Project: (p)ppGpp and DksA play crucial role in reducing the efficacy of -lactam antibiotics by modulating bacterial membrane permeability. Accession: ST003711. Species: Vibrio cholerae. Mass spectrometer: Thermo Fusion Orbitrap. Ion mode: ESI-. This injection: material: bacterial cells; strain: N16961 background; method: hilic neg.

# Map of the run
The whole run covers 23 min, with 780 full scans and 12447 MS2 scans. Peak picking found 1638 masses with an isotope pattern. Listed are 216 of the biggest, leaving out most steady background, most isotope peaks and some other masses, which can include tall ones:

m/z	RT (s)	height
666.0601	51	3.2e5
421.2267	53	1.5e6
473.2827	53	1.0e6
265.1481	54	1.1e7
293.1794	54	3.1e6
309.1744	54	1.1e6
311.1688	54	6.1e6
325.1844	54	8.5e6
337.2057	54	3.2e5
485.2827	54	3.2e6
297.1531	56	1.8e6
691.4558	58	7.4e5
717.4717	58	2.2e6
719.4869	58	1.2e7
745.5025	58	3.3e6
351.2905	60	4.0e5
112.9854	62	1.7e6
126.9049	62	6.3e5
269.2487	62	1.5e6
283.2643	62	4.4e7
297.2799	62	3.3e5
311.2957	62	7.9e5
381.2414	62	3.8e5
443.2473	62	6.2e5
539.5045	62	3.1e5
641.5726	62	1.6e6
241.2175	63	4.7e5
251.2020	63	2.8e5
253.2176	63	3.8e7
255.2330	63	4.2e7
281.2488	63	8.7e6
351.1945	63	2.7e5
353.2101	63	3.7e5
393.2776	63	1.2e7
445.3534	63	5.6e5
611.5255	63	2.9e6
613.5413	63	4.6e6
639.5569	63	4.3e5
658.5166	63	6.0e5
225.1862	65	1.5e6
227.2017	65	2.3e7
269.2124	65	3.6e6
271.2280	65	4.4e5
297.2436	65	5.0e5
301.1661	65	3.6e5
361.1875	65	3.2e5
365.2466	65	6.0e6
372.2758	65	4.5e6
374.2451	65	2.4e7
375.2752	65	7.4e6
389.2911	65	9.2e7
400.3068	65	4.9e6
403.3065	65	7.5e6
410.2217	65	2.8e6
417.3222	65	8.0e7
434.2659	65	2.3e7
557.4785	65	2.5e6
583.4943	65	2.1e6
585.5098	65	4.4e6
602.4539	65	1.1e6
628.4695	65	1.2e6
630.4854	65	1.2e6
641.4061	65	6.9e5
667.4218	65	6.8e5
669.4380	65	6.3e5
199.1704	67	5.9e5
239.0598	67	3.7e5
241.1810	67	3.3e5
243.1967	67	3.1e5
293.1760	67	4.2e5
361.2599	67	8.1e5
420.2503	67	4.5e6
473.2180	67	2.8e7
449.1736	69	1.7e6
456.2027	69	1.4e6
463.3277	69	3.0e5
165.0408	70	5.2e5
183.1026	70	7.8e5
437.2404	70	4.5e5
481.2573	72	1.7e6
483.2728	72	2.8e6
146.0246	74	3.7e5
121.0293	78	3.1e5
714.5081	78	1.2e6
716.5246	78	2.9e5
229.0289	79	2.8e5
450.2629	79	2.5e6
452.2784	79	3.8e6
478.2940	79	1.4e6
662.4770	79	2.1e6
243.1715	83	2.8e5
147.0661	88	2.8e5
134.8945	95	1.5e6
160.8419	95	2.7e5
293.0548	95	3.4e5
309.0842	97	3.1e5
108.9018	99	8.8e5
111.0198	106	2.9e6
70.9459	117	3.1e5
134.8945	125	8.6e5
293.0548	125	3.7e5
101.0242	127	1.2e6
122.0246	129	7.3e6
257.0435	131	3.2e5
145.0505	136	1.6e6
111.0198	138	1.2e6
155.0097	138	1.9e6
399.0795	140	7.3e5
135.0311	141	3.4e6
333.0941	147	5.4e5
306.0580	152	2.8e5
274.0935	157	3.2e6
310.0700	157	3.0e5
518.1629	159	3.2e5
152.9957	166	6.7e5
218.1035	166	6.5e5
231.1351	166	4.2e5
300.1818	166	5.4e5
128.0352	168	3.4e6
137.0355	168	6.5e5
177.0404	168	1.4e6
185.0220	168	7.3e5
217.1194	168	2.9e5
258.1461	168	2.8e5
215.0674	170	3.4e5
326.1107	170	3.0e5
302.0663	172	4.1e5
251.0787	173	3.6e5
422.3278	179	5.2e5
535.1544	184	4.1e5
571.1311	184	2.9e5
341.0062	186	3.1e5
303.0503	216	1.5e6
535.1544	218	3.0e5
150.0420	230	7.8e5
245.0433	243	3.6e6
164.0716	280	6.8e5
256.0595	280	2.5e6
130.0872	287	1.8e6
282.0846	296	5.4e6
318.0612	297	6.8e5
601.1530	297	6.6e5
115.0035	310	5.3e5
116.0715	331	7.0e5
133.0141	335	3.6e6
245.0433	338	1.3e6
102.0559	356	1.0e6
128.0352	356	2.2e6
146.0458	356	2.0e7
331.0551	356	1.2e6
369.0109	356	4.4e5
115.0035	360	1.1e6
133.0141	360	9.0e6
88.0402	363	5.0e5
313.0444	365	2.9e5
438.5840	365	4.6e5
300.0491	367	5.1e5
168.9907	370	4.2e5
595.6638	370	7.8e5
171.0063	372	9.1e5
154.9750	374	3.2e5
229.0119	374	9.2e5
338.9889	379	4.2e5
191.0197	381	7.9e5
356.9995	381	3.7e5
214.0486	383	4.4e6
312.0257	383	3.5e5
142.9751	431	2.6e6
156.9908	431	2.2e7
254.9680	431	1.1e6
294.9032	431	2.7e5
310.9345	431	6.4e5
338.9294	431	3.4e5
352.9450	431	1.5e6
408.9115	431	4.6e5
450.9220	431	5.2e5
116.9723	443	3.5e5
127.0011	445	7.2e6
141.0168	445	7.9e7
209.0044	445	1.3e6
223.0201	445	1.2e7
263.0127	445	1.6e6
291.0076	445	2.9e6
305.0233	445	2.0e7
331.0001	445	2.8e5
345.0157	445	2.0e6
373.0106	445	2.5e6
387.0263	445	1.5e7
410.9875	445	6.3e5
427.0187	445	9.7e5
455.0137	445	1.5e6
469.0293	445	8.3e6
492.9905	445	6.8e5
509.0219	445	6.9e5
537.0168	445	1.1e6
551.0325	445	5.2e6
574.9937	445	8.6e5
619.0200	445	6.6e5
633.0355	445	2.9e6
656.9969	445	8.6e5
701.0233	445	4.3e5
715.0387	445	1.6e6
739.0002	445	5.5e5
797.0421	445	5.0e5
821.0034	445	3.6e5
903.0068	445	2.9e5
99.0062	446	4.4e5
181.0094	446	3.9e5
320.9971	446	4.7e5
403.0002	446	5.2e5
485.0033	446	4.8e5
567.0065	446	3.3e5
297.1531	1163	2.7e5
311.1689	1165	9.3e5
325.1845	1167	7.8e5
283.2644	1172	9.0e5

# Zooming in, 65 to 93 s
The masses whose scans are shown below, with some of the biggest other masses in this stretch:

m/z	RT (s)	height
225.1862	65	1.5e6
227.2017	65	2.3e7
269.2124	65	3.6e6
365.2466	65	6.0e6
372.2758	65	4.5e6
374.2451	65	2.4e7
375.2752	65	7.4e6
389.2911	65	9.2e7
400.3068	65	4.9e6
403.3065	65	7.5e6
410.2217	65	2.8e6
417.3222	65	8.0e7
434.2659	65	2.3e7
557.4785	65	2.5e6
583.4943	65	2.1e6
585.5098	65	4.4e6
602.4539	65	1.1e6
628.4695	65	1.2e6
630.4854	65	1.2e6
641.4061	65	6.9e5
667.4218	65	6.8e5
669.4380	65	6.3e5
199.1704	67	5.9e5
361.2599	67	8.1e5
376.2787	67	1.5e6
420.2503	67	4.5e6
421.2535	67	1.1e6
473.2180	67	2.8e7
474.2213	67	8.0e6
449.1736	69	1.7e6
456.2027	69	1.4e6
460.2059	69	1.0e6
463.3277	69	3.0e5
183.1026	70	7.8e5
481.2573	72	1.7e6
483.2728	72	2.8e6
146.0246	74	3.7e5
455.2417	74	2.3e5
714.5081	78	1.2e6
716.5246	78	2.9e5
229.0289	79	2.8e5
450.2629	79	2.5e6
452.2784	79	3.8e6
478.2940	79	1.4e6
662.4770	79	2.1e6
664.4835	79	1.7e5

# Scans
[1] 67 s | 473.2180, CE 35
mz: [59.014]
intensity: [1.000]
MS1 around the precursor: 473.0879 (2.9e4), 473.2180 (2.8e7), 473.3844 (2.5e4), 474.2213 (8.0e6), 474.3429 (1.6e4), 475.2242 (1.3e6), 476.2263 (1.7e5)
Tentative composition C26H33O8-. This scan alone may not settle the call.
Annotated peaks: m/z 59.014 C2H3O2-

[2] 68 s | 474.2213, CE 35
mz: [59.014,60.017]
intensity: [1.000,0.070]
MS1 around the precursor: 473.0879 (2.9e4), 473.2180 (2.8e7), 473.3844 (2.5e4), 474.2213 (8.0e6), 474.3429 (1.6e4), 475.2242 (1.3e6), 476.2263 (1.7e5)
Tentative composition C26H33O8-. The selected precursor is its M+1 isotope peak.

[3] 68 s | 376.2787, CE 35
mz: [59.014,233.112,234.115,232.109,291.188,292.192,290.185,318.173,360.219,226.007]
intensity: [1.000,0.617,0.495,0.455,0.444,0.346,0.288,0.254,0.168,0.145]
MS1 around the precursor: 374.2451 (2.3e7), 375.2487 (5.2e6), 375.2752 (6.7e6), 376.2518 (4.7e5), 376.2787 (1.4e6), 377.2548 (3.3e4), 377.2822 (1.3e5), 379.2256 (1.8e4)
Tentative composition C20H39O6-. The selected precursor is its M+1 isotope peak.

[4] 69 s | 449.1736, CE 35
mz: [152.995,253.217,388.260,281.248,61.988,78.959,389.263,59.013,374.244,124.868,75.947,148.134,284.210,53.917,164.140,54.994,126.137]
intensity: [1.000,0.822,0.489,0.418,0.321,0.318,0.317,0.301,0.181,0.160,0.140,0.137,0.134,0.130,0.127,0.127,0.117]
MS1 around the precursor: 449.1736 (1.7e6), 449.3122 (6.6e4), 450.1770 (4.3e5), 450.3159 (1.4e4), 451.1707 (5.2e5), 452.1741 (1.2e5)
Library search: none. No confident formula.

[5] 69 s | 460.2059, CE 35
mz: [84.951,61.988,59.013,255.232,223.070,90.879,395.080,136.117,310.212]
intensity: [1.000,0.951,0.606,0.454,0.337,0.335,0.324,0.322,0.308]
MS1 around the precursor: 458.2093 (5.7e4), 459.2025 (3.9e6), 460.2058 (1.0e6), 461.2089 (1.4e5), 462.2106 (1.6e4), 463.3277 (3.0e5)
Tentative composition C25H31O8-. The selected precursor is its M+1 isotope peak.

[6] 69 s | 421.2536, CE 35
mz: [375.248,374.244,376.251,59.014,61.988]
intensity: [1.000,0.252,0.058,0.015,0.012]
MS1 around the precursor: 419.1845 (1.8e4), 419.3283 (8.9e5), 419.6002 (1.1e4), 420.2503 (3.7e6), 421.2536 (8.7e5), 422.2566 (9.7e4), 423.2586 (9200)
Tentative composition C22H34N3O5-. The selected precursor is its M+1 isotope peak.

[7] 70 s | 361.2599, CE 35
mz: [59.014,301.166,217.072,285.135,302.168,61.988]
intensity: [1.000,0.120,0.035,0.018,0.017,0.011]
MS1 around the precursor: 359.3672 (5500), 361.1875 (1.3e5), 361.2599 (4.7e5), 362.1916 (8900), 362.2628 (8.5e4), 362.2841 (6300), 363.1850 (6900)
Composition C19H37O6-; not identified further.
Annotated peaks: m/z 59.014 C2H3O2-

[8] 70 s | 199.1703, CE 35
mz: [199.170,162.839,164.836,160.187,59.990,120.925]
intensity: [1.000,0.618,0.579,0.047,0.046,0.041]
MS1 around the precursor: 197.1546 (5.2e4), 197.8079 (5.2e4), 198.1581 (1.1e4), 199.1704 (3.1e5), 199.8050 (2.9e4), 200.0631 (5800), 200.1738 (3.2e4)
Tentative composition C12H23O2-. Some main peaks are unassigned, so the spectrum may be mixed.

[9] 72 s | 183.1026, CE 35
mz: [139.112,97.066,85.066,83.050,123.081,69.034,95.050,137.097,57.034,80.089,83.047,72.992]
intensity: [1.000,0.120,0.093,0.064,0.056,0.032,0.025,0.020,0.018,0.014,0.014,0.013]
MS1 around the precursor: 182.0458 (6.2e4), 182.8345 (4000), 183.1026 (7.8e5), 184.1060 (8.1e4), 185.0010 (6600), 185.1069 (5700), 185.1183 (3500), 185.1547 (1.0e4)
Ion C10H15O3-, likely [M-H]- of C10H16O3; structure open.
Annotated peaks: m/z 139.112 C9H15O- (CO2 lost); m/z 123.081 C8H11O- (C2H4O2 lost); m/z 97.066 C6H9O- (C4H6O2 lost); m/z 85.066 C5H9O- (C5H6O2 lost); m/z 83.050 C5H7O-

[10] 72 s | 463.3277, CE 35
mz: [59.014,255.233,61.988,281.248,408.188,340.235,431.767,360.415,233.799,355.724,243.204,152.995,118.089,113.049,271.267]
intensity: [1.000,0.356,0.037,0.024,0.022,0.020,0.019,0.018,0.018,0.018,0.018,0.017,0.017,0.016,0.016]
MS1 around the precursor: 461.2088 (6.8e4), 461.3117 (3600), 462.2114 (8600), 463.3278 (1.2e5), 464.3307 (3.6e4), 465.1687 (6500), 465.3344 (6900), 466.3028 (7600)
Composition C24H47O8-; not identified further. This ion alone may not settle the call.
Annotated peaks: m/z 255.233 C16H31O2-; m/z 59.014 C2H3O2-

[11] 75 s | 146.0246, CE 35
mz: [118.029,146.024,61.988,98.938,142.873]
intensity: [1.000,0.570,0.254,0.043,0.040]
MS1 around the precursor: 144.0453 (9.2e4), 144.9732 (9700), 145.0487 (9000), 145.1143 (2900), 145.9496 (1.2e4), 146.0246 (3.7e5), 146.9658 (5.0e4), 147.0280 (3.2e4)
Composition C8H4NO2-; not identified further.
Annotated peaks: m/z 146.024 C8H4NO2- (precursor); m/z 118.029 C7H4NO- (CO lost)

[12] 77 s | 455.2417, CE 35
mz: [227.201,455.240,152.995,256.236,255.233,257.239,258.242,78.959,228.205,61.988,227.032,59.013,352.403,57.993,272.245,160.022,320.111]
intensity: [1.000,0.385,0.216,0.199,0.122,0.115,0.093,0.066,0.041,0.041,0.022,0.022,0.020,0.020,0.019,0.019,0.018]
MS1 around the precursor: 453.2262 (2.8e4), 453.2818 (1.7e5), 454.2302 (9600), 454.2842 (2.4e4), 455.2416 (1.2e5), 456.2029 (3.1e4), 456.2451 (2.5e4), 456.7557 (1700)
Level 3: LPG 14:0 | C20H41O9P | [M-H]-.
Annotated peaks: m/z 455.240 C20H40O9P- (precursor); m/z 227.201 C14H27O2-; m/z 152.995 C3H6O5P-; m/z 78.959 O3P-

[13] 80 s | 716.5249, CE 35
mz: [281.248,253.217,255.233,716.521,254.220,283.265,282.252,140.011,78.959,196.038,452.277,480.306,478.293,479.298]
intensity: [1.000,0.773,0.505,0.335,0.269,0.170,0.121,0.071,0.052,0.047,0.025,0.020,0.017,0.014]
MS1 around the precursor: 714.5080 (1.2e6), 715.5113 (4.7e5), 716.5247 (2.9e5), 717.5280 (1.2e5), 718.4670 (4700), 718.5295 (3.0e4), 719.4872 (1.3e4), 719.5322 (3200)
Lipid: PE 16:0_18:1 (C39H76NO8P, [M-H]-).
Annotated peaks: m/z 716.521 C39H75NO8P- (precursor); m/z 281.248 C18H33O2-; m/z 253.217 C16H29O2-; m/z 196.038 C5H11NO5P-; m/z 140.011 C2H7NO4P-; m/z 78.959 O3P-

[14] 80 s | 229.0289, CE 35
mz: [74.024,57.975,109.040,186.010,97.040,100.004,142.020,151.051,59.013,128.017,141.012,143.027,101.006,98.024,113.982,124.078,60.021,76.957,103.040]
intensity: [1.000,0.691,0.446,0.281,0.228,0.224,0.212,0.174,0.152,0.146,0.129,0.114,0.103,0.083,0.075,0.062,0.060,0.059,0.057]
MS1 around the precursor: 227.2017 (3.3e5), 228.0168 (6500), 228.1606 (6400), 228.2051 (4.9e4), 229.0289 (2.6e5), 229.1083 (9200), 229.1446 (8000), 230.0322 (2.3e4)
Ion C8H9N2O4S-, likely [M-H]- of C8H10N2O4S; structure open. Likely class: Carboxylic acids and derivatives.
Annotated peaks: m/z 186.010 C6H6N2O3S-•; m/z 151.051 C7H7N2O2- (CH2O2S lost); m/z 143.027 C5H7N2OS- (C3H2O3 lost); m/z 142.020 C5H6N2OS-•; m/z 141.012 C5H5N2OS- (C3H4O3 lost); m/z 128.017 C5H6NOS-; m/z 109.040 C5H5N2O-; m/z 103.040 C4H7O3-; m/z 100.004 C3H2NO3-; m/z 98.024 C4H4NO2-; m/z 97.040 C4H5N2O-; m/z 74.024 C2H4NO2-; m/z 59.013 C2H3O2-; m/z 57.975 CNS-

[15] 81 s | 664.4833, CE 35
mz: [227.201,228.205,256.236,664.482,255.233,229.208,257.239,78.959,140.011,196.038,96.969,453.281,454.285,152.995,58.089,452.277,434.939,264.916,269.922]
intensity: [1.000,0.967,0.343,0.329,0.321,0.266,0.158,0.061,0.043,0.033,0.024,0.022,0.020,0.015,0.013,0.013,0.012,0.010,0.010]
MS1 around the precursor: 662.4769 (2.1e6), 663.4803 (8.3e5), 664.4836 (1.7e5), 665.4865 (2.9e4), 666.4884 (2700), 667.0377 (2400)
Tentative composition C35H69NO8P-. The selected precursor is its M+2 isotope peak.

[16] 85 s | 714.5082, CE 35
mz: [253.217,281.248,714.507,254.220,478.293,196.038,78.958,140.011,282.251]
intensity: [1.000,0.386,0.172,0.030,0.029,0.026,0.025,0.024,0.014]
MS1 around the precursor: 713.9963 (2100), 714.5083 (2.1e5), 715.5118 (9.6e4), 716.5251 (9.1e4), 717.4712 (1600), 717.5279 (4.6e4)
Level 3: PE 16:1_18:1 | C39H74NO8P | [M-H]-.
Annotated peaks: m/z 714.507 C39H73NO8P- (precursor); m/z 281.248 C18H33O2-; m/z 253.217 C16H29O2-

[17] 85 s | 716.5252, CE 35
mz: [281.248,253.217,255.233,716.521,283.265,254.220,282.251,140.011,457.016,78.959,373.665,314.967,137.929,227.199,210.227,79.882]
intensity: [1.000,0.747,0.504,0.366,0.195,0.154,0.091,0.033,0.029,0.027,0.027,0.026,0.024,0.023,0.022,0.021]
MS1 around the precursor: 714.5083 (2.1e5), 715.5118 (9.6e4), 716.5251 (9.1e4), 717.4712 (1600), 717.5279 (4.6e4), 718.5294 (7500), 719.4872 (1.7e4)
Fragments are those of a phosphatidylethanolamine. Mass fits PE 34:1, C39H76NO8P, as [M-H]-.
Annotated peaks: m/z 716.521 C39H75NO8P- (precursor); m/z 281.248 C18H33O2-; m/z 255.233 C16H31O2-; m/z 253.217 C16H29O2-

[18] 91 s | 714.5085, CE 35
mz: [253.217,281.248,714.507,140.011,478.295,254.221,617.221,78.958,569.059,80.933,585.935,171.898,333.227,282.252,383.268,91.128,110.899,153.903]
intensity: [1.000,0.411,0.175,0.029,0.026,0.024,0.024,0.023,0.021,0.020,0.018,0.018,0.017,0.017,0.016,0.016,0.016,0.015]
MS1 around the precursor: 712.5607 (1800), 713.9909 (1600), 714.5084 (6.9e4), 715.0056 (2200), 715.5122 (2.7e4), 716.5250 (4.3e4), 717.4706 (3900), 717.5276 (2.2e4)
PE 16:1_18:1, C39H74NO8P, [M-H]-; phosphatidylethanolamine by its class-specific fragments.
Annotated peaks: m/z 714.507 C39H73NO8P- (precursor); m/z 281.248 C18H33O2-; m/z 253.217 C16H29O2-

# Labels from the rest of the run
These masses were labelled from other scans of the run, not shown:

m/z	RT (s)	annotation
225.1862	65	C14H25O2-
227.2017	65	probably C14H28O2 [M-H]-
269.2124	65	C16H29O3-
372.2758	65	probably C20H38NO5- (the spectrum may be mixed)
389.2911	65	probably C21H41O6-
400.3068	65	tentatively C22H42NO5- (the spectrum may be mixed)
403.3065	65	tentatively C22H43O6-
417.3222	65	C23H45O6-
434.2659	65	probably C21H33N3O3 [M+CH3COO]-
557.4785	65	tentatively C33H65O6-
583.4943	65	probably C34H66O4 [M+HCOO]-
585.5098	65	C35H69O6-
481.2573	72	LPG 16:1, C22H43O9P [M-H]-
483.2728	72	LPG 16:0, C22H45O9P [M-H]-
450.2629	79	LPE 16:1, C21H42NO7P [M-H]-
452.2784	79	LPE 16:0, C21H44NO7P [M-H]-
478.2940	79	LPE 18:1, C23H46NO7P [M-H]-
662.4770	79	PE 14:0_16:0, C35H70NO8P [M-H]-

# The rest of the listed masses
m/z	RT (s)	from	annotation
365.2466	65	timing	probably [M+Cl]- of the molecule that gives 389.2911 (C19H38O4)
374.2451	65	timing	probably [M-H]- of the molecule that gives 434.2659 (C21H33N3O3)
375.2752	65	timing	probably [M+HCOO]- of the molecule that gives 389.2911 (C19H38O4)
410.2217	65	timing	probably [M+Cl]- of the molecule that gives 434.2659 (C21H33N3O3)
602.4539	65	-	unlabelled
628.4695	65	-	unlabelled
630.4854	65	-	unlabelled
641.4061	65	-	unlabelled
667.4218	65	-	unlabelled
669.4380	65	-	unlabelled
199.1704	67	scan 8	tentatively C12H23O2- (the spectrum may be mixed)
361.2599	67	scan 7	C19H37O6-
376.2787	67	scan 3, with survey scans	probably an isotope peak of 375.2752
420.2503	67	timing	probably [M+HCOO]- of the molecule that gives 434.2659 (C21H33N3O3)
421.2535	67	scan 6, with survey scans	probably an isotope peak of 420.2503
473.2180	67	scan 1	tentatively C26H33O8-
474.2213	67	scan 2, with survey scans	probably an isotope peak of 473.2180
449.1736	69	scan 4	unlabelled
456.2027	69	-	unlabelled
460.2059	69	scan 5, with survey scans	probably an isotope peak of 459.2025
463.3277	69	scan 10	probably C24H47O8-
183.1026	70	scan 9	probably C10H16O3 [M-H]-
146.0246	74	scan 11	C8H4NO2-
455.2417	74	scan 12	LPG 14:0, C20H41O9P [M-H]-
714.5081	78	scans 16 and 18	PE 16:1_18:1, C39H74NO8P [M-H]-
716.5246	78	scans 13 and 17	PE 16:0_18:1, C39H76NO8P [M-H]-
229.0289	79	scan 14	probably C8H10N2O4S [M-H]-
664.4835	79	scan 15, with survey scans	probably an isotope peak of 662.4770

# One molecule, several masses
- At 65 s, 4 masses probably come from one molecule, C21H33N3O3: 434.2659 [M+CH3COO]-, 374.2451 [M-H]-, 420.2503 [M+HCOO]- and 410.2217 [M+Cl]-.
- At 65 s, 3 masses probably come from one molecule, C19H38O4: 389.2911 [M+CH3COO]-, 375.2752 [M+HCOO]- and 365.2466 [M+Cl]-.